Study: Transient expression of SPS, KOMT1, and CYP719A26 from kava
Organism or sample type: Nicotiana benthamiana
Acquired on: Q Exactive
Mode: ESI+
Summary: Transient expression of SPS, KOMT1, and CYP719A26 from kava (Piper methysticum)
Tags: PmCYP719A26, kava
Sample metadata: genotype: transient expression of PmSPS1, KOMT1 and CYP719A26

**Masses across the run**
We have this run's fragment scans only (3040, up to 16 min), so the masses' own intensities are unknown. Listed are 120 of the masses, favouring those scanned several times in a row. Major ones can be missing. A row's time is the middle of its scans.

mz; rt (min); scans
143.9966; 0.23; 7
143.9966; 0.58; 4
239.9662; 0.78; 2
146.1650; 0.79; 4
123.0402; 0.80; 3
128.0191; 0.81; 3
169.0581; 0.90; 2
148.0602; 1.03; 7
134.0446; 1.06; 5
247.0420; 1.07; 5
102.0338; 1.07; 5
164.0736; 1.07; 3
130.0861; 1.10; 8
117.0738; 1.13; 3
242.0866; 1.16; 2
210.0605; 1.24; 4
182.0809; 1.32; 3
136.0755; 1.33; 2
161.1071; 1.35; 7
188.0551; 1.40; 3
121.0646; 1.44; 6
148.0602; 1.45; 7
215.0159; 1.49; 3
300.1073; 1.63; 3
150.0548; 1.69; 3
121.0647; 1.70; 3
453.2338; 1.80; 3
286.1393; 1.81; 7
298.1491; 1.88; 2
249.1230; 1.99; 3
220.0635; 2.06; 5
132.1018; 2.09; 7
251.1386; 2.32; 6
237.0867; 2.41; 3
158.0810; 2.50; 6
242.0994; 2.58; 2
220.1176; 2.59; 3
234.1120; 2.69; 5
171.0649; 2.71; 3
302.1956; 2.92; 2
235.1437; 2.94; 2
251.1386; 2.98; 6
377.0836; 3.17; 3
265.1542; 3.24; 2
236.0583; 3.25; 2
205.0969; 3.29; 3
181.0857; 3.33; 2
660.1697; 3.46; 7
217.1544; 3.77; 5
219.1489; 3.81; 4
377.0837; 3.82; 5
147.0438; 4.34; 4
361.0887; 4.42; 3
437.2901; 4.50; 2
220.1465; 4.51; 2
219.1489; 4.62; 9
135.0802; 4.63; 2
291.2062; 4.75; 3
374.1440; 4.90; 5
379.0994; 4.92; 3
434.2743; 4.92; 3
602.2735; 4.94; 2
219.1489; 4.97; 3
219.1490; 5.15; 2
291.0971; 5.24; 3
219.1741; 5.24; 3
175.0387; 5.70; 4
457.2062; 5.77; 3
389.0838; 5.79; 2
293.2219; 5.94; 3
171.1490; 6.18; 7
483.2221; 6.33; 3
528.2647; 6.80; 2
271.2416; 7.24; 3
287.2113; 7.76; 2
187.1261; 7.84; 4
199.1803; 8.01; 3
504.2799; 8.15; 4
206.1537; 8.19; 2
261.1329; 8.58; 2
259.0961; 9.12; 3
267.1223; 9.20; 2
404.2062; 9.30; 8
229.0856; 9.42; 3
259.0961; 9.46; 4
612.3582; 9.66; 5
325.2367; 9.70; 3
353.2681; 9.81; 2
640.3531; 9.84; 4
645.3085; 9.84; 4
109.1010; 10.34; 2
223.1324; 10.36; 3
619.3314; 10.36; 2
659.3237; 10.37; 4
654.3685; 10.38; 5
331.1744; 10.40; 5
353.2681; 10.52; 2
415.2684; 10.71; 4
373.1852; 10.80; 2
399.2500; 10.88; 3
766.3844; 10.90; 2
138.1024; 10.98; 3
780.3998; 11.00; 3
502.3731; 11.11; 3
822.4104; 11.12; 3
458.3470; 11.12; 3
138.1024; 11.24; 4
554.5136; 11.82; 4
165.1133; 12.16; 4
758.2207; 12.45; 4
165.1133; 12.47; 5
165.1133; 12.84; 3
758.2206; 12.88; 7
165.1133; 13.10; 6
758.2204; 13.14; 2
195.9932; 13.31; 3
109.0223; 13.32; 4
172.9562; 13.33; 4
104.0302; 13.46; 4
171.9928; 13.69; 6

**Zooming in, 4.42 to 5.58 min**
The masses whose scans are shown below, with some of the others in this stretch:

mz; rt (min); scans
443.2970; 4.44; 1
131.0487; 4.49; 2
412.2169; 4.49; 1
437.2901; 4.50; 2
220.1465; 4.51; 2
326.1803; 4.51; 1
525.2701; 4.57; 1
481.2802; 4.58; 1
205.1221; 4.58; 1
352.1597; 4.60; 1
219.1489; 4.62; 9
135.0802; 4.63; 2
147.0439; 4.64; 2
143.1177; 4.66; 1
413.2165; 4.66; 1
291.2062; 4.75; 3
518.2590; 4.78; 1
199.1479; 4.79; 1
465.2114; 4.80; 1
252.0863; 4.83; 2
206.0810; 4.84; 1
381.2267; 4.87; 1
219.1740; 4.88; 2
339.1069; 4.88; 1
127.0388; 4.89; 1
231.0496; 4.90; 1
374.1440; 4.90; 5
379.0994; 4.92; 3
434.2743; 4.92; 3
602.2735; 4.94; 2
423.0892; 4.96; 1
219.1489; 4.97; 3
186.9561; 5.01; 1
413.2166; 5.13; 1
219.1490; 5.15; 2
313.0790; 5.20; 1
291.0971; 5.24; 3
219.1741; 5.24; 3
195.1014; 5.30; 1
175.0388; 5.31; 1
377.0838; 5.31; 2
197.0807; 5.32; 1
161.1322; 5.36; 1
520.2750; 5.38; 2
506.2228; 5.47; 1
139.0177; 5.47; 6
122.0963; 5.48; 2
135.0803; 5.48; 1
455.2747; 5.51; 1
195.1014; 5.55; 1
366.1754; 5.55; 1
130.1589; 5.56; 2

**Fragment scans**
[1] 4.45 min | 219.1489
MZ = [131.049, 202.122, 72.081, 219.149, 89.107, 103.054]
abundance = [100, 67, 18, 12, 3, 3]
Composition C13H19N2O+; not identified further. (p = 1.00).
Assigned peaks: 72.081 C4H10N+ (loss of C9H9NO); 131.049 C9H7O+ (loss of C4H12N2); 202.122 C13H16NO+ (loss of NH3); 219.149 C13H19N2O+ (precursor)

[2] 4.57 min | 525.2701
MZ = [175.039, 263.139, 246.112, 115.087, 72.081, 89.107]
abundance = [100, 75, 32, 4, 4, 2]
Composition C28H37N4O6+; not identified further. (p = 0.99).
Assigned peaks: 115.087 C5H11N2O+; 175.039 C10H7O3+; 246.112 C14H16NO3+; 263.139 C14H19N2O3+

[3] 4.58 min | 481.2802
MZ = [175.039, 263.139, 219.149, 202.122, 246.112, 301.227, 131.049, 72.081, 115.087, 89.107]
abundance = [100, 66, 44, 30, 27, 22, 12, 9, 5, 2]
Small ions: 115.087 C5H11N2O+, 72.081 C4H10N+. Ranked ion formulas (unconfirmed): C27H37N4O4+ 0.39. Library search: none.

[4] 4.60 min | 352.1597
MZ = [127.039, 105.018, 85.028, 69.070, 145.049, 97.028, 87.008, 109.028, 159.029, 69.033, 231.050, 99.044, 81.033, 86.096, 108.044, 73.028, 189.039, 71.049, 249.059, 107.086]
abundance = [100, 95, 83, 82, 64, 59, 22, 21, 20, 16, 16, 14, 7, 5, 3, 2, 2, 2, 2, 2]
Likely formula C14H22O9 ([M+NH4]+, ion C14H26NO9+). (p = 0.99).
Assigned peaks: 69.033 C4H5O+; 69.070 C5H9+; 81.033 C5H5O+; 85.028 C4H5O2+; 87.008 C3H3O3+; 97.028 C5H5O2+; 99.044 C5H7O2+; 105.018 C3H5O4+; 109.028 C6H5O2+; 127.039 C6H7O3+; 145.049 C6H9O4+; 159.029 C6H7O5+ (loss of C8H19NO4)
Ranked candidates for C14H22O9 [M+NH4]+: 10% CC(C)=CCOC1OC(COC(=O)CC(=O)O)C(O)C(O)C1O (in silico); 4% C=CC(C)(C)OC1OC(COC(=O)CC(=O)O)C(O)C(O)C1O (in silico); 86% none of these

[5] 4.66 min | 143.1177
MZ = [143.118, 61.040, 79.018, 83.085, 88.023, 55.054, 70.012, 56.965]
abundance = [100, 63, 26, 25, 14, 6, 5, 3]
Likely formula C7H14N2O ([M+H]+, ion C7H15N2O+). (p = 0.95).
Assigned peaks: 55.054 C4H7+ (loss of C3H8N2O); 83.085 C6H11+ (loss of CH4N2O); 143.118 C7H15N2O+ (precursor)
Ranked candidates for C7H14N2O [M+H]+: 35% cyclohexylurea, NC(=O)NC1CCCCC1; 4% N-cyclohexyl-N-methylnitrous amide, CN(N=O)C1CCCCC1; 61% none of these

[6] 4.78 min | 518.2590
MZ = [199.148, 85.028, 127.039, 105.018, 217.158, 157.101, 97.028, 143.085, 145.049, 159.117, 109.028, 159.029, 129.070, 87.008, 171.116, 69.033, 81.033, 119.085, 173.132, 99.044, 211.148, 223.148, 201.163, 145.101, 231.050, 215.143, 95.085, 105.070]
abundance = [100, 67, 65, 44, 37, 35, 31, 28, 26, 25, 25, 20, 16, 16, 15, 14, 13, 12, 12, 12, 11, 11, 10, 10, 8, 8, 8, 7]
Likely formula C24H36O11 ([M+NH4]+, ion C24H40NO11+). (p = 0.99).
Assigned peaks: 69.033 C4H5O+; 81.033 C5H5O+; 85.028 C4H5O2+; 87.008 C3H3O3+; 95.085 C7H11+; 97.028 C5H5O2+; 99.044 C5H7O2+; 105.018 C3H5O4+; 105.070 C8H9+; 109.028 C6H5O2+; 119.085 C9H11+; 127.039 C6H7O3+; 129.070 C10H9+; 143.085 C11H11+; 145.049 C6H9O4+; 145.101 C11H13+; 157.101 C12H13+; 159.029 C6H7O5+; 159.117 C12H15+; 171.116 C13H15+; 173.132 C13H17+; 199.148 C15H19+; 201.163 C15H21+; 211.148 C16H19+; 215.143 C15H19O+; 217.158 C15H21O+; 223.148 C17H19+; 231.050 C9H11O7+

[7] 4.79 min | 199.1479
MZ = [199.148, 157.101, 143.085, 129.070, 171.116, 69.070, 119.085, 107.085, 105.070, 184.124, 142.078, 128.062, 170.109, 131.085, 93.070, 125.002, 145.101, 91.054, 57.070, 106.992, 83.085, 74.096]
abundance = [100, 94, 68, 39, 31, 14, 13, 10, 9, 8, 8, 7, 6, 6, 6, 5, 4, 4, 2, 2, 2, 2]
Composition C15H19+; not identified further. (p = 1.00).
Assigned peaks: 69.070 C5H9+ (loss of C10H10); 91.054 C7H7+ (loss of C8H12); 93.070 C7H9+ (loss of C8H10); 105.070 C8H9+ (loss of C7H10); 107.085 C8H11+ (loss of C7H8); 119.085 C9H11+ (loss of C6H8); 129.070 C10H9+ (loss of C5H10); 131.085 C10H11+ (loss of C5H8); 143.085 C11H11+ (loss of C4H8); 145.101 C11H13+ (loss of C4H6); 157.101 C12H13+ (loss of C3H6); 171.116 C13H15+ (loss of C2H4); 199.148 C15H19+ (precursor)

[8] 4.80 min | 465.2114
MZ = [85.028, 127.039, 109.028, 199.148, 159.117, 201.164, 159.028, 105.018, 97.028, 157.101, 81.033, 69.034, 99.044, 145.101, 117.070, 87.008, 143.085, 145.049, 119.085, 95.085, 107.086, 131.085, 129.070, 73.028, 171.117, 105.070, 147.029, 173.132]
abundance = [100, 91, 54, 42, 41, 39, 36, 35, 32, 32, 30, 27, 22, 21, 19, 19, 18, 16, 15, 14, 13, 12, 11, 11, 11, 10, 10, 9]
Comes out with scan 6, and together they fit one molecule, C24H36O11, as [M+NH4]+ there and [M+H-2H2O]+ here. That would make the ion C24H33O9+.
Assigned peaks: 69.034 C4H5O+; 73.028 C3H5O2+; 81.033 C5H5O+; 85.028 C4H5O2+; 87.008 C3H3O3+; 95.085 C7H11+; 97.028 C5H5O2+; 99.044 C5H7O2+; 105.018 C3H5O4+; 105.070 C8H9+; 107.086 C8H11+; 109.028 C6H5O2+; 117.070 C9H9+; 119.085 C9H11+; 127.039 C6H7O3+; 129.070 C10H9+; 131.085 C10H11+; 143.085 C11H11+; 145.049 C6H9O4+; 145.101 C11H13+; 147.029 C5H7O5+; 157.101 C12H13+; 159.028 C6H7O5+; 159.117 C12H15+; 171.117 C13H15+; 173.132 C13H17+; 199.148 C15H19+; 201.164 C15H21+

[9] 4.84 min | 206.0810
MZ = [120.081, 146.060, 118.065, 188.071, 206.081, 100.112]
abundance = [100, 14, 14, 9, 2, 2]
Composition C11H12NO3+; not identified further. May be an in-source fragment. (p = 1.00).
Assigned peaks: 118.065 C8H8N+ (loss of C3H4O3); 120.081 C8H10N+ (loss of C3H2O3); 146.060 C9H8NO+ (loss of C2H4O2); 188.071 C11H10NO2+ (loss of H2O); 206.081 C11H12NO3+ (precursor)

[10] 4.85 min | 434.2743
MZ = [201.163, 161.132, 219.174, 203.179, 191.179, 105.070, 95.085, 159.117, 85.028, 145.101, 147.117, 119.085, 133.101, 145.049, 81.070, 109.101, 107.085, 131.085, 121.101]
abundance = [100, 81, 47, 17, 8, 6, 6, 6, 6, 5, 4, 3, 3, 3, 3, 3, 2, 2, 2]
Likely formula C21H36O8 ([M+NH4]+, ion C21H40NO8+). (p = 0.96). Class: Prenol lipids.
Assigned peaks: 85.028 C4H5O2+; 95.085 C7H11+; 105.070 C8H9+; 145.101 C11H13+; 159.117 C12H15+; 161.132 C12H17+; 191.179 C14H23+; 201.163 C15H21+; 203.179 C15H23+; 219.174 C15H23O+

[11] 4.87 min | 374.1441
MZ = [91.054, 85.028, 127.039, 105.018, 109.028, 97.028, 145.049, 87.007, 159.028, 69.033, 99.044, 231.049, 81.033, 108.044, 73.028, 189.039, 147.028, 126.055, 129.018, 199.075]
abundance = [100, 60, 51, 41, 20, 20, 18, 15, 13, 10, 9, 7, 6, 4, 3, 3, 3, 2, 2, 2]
Tentatively O=C(O)CC(=O)OCC1OC(OCc2ccccc2)C(O)C(O)C1O or a related isomer (C16H20O9, [M+NH4]+). (p = 0.56).
Assigned peaks: 69.033 C4H5O+; 81.033 C5H5O+; 85.028 C4H5O2+; 87.007 C3H3O3+; 91.054 C7H7+; 97.028 C5H5O2+; 99.044 C5H7O2+; 105.018 C3H5O4+; 109.028 C6H5O2+; 127.039 C6H7O3+; 145.049 C6H9O4+; 159.028 C6H7O5+; 231.049 C9H11O7+ (loss of C7H13NO2)

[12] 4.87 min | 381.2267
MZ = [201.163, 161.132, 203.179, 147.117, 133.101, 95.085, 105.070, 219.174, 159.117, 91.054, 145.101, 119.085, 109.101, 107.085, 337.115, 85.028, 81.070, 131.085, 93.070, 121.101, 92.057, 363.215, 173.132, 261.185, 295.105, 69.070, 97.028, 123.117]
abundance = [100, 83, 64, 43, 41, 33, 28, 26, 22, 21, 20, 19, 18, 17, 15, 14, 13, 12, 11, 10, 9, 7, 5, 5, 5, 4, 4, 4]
Comes out with scan 10, and together they fit one molecule, C21H36O8, as [M+NH4]+ there and [M+H-2H2O]+ here. So this ion is probably C21H33O6+.
Assigned peaks: 69.070 C5H9+; 81.070 C6H9+; 85.028 C4H5O2+; 91.054 C7H7+; 93.070 C7H9+; 95.085 C7H11+; 97.028 C5H5O2+; 105.070 C8H9+; 107.085 C8H11+; 109.101 C8H13+; 119.085 C9H11+; 121.101 C9H13+; 123.117 C9H15+; 131.085 C10H11+; 133.101 C10H13+; 145.101 C11H13+; 147.117 C11H15+; 159.117 C12H15+; 161.132 C12H17+; 173.132 C13H17+; 201.163 C15H21+ (loss of C6H12O6); 203.179 C15H23+ (loss of C6H10O6); 219.174 C15H23O+ (loss of C6H10O5); 261.185 C17H25O2+ (loss of C4H8O4)

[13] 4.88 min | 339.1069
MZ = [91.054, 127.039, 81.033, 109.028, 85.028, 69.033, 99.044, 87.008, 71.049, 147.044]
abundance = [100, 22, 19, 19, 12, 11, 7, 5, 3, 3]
Appears at about the same time as scan 11, and the two masses fit one molecule, C16H20O9, as [M+NH4]+ there and [M+H-H2O]+ here. So this ion is probably C16H19O8+.
Assigned peaks: 69.033 C4H5O+; 81.033 C5H5O+; 85.028 C4H5O2+; 87.008 C3H3O3+; 91.054 C7H7+; 99.044 C5H7O2+; 109.028 C6H5O2+; 127.039 C6H7O3+

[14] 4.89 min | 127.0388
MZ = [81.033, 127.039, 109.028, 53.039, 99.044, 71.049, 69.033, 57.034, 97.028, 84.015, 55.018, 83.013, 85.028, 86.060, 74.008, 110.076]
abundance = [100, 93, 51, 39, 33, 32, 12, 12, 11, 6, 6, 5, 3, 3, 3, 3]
Composition C6H7O3+; not identified further. May be an in-source fragment. (p = 1.00).
Assigned peaks: 53.039 C4H5+ (loss of C2H2O3); 55.018 C3H3O+ (loss of C3H4O2); 57.034 C3H5O+ (loss of C3H2O2); 69.033 C4H5O+ (loss of C2H2O2); 71.049 C4H7O+ (loss of C2O2); 81.033 C5H5O+ (loss of CH2O2); 83.013 C4H3O2+ (loss of C2H4O); 97.028 C5H5O2+ (loss of CH2O); 99.044 C5H7O2+ (loss of CO); 109.028 C6H5O2+ (loss of H2O); 127.039 C6H7O3+ (precursor)

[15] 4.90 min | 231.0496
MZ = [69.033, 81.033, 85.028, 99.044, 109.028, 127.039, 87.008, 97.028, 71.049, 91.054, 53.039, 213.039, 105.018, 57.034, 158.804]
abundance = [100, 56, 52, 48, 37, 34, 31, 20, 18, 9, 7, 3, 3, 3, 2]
Composition C9H11O7+; not identified further. (p = 0.99).
Assigned peaks: 53.039 C4H5+ (loss of C5H6O7); 69.033 C4H5O+ (loss of C5H6O6); 71.049 C4H7O+ (loss of C5H4O6); 81.033 C5H5O+ (loss of C4H6O6); 85.028 C4H5O2+ (loss of C5H6O5); 87.008 C3H3O3+ (loss of C6H8O4); 91.054 C7H7+ (loss of C2H4O7); 97.028 C5H5O2+ (loss of C4H6O5); 99.044 C5H7O2+ (loss of C4H4O5); 109.028 C6H5O2+ (loss of C3H6O5); 127.039 C6H7O3+ (loss of C3H4O4)

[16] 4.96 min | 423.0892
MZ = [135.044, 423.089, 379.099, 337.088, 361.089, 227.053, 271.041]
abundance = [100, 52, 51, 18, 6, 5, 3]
Likely formula C17H20O11 ([M+Na]+, ion C17H20NaO11+). (p = 0.92).
Assigned peaks: 135.044 C8H7O2+; 227.053 C8H12NaO6+ (loss of C9H8O5); 337.088 C14H18NaO8+ (loss of C3H2O3); 361.089 C16H18NaO8+ (loss of CH2O3); 379.099 C16H20NaO9+ (loss of CO2); 423.089 C17H20NaO11+ (precursor)
Ranked candidates for C17H20O11 [M+Na]+: 18% O=C(O)CC(=O)OCC1OC(OCc2ccc3c(c2)OCO3)C(O)C(O)C1O (in silico); 82% none of these

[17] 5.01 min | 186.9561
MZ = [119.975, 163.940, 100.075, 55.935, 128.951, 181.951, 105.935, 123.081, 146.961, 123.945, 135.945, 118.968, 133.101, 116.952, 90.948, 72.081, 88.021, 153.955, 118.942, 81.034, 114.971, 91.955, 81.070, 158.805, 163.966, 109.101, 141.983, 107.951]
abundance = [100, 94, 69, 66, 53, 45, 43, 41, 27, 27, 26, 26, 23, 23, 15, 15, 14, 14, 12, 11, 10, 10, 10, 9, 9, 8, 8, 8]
Reads as inorganic or metal-containing ion. (p = 0.80)

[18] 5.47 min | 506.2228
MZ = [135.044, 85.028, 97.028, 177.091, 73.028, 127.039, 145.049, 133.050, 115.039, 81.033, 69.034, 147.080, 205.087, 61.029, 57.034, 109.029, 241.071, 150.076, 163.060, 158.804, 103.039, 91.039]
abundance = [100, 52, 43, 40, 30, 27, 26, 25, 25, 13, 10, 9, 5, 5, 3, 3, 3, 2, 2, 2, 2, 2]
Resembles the [M+NH4]+ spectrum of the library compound (CC(CCc1ccc(O)cc1)OC1OC(COC2OCC(O)(CO)C2O)C(O)C(O)C1O, m/z 478.2283); the precursor differs by +CO. So [M+NH4]+ of C22H32O12. Treat the relationship as a lead only.
Assigned peaks: 57.034 C3H5O+; 61.029 C2H5O2+; 69.034 C4H5O+; 73.028 C3H5O2+; 81.033 C5H5O+; 85.028 C4H5O2+; 91.039 C3H7O3+; 97.028 C5H5O2+; 103.039 C4H7O3+; 109.029 C6H5O2+; 115.039 C5H7O3+; 127.039 C6H7O3+; 133.050 C5H9O4+; 135.044 C8H7O2+; 145.049 C6H9O4+; 150.076 C5H12NO4+; 177.091 C11H13O2+

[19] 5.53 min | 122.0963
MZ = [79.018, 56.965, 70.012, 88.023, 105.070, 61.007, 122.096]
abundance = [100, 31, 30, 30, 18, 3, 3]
Best ion formula, uncertain: C8H12N+. This spectrum alone may not be enough to confirm it. Some main peaks are unassigned, so the spectrum may be mixed.

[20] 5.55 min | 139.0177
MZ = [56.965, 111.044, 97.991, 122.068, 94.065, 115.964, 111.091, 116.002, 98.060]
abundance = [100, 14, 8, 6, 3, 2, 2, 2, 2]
Reads as calcium adduct ion (CaC4H7N2O+). This scan alone may not settle the call. (p = 0.90)

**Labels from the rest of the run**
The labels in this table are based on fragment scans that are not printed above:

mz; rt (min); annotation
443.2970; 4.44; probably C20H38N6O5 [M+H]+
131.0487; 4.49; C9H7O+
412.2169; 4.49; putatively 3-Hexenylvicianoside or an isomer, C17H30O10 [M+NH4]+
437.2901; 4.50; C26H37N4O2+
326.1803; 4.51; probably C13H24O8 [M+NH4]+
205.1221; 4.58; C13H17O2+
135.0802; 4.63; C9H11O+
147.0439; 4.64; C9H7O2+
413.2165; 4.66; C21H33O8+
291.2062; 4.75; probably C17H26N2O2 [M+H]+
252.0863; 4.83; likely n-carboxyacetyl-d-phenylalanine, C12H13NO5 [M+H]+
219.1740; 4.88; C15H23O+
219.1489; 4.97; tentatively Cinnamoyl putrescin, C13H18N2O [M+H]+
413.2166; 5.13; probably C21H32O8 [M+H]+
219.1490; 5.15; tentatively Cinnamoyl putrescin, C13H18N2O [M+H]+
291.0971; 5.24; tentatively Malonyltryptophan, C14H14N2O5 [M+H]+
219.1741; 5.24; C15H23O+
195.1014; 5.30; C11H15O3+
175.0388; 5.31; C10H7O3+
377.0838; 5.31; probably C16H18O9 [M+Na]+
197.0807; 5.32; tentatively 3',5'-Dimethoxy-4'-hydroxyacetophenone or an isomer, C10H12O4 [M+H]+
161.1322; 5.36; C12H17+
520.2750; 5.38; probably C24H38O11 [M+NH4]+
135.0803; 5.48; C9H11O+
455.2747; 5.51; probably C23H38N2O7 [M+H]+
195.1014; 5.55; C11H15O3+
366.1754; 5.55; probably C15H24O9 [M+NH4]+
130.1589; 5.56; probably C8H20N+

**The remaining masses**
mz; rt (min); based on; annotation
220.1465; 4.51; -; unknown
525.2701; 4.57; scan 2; C28H37N4O6+
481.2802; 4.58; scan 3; unknown
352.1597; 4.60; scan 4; probably C14H22O9 [M+NH4]+
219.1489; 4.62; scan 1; C13H19N2O+
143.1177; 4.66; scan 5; probably C7H14N2O [M+H]+
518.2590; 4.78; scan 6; probably C24H36O11 [M+NH4]+
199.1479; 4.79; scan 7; C15H19+
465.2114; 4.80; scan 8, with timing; probably [M+H-2H2O]+ of the molecule that gives 518.2590 (C24H36O11)
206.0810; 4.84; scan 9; C11H12NO3+
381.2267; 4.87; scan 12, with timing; probably [M+H-2H2O]+ of the molecule that gives 434.2743 (C21H36O8)
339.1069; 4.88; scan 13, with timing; probably [M+H-H2O]+ of the molecule that gives 374.1440 (tentatively O=C(O)CC(=O)OCC1OC(OCc2ccccc2)C(O)C(O)C1O or an isomer)
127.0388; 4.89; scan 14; C6H7O3+
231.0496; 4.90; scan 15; C9H11O7+
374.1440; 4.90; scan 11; tentatively O=C(O)CC(=O)OCC1OC(OCc2ccccc2)C(O)C(O)C1O or an isomer, C16H20O9 [M+NH4]+
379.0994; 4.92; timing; probably [M+Na]+ of the molecule that gives 374.1440 (tentatively O=C(O)CC(=O)OCC1OC(OCc2ccccc2)C(O)C(O)C1O or an isomer)
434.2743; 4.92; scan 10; probably C21H36O8 [M+NH4]+
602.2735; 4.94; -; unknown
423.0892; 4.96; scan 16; probably C17H20O11 [M+Na]+
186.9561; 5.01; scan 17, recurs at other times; probably an inorganic or metal-containing ion (perhaps background, or a peak's tail)
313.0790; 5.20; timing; probably [M+Na]+ of the molecule that gives 291.0971 (tentatively Malonyltryptophan)
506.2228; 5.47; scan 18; probably C22H32O12 [M+NH4]+
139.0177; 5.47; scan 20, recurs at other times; probably a calcium adduct ion (perhaps background, or a peak's tail)
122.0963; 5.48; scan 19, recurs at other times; tentatively C8H12N+ (the spectrum may be mixed) (perhaps background, or a peak's tail)

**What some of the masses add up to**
- At 4.78 min, 2 masses probably come from one molecule, C24H36O11: 518.2590 [M+NH4]+ and 465.2114 [M+H-2H2O]+.
- At 4.90 min, 3 masses probably come from one molecule, tentatively O=C(O)CC(=O)OCC1OC(OCc2ccccc2)C(O)C(O)C1O or an isomer (C16H20O9): 374.1440 [M+NH4]+, 379.0994 [M+Na]+ and 339.1069 [M+H-H2O]+.
- At 4.92 min, 2 masses probably come from one molecule, C21H36O8: 434.2743 [M+NH4]+ and 381.2267 [M+H-2H2O]+.
- At 5.24 min, 2 masses probably come from one molecule, tentatively Malonyltryptophan (C14H14N2O5): 291.0971 [M+H]+ and 313.0790 [M+Na]+.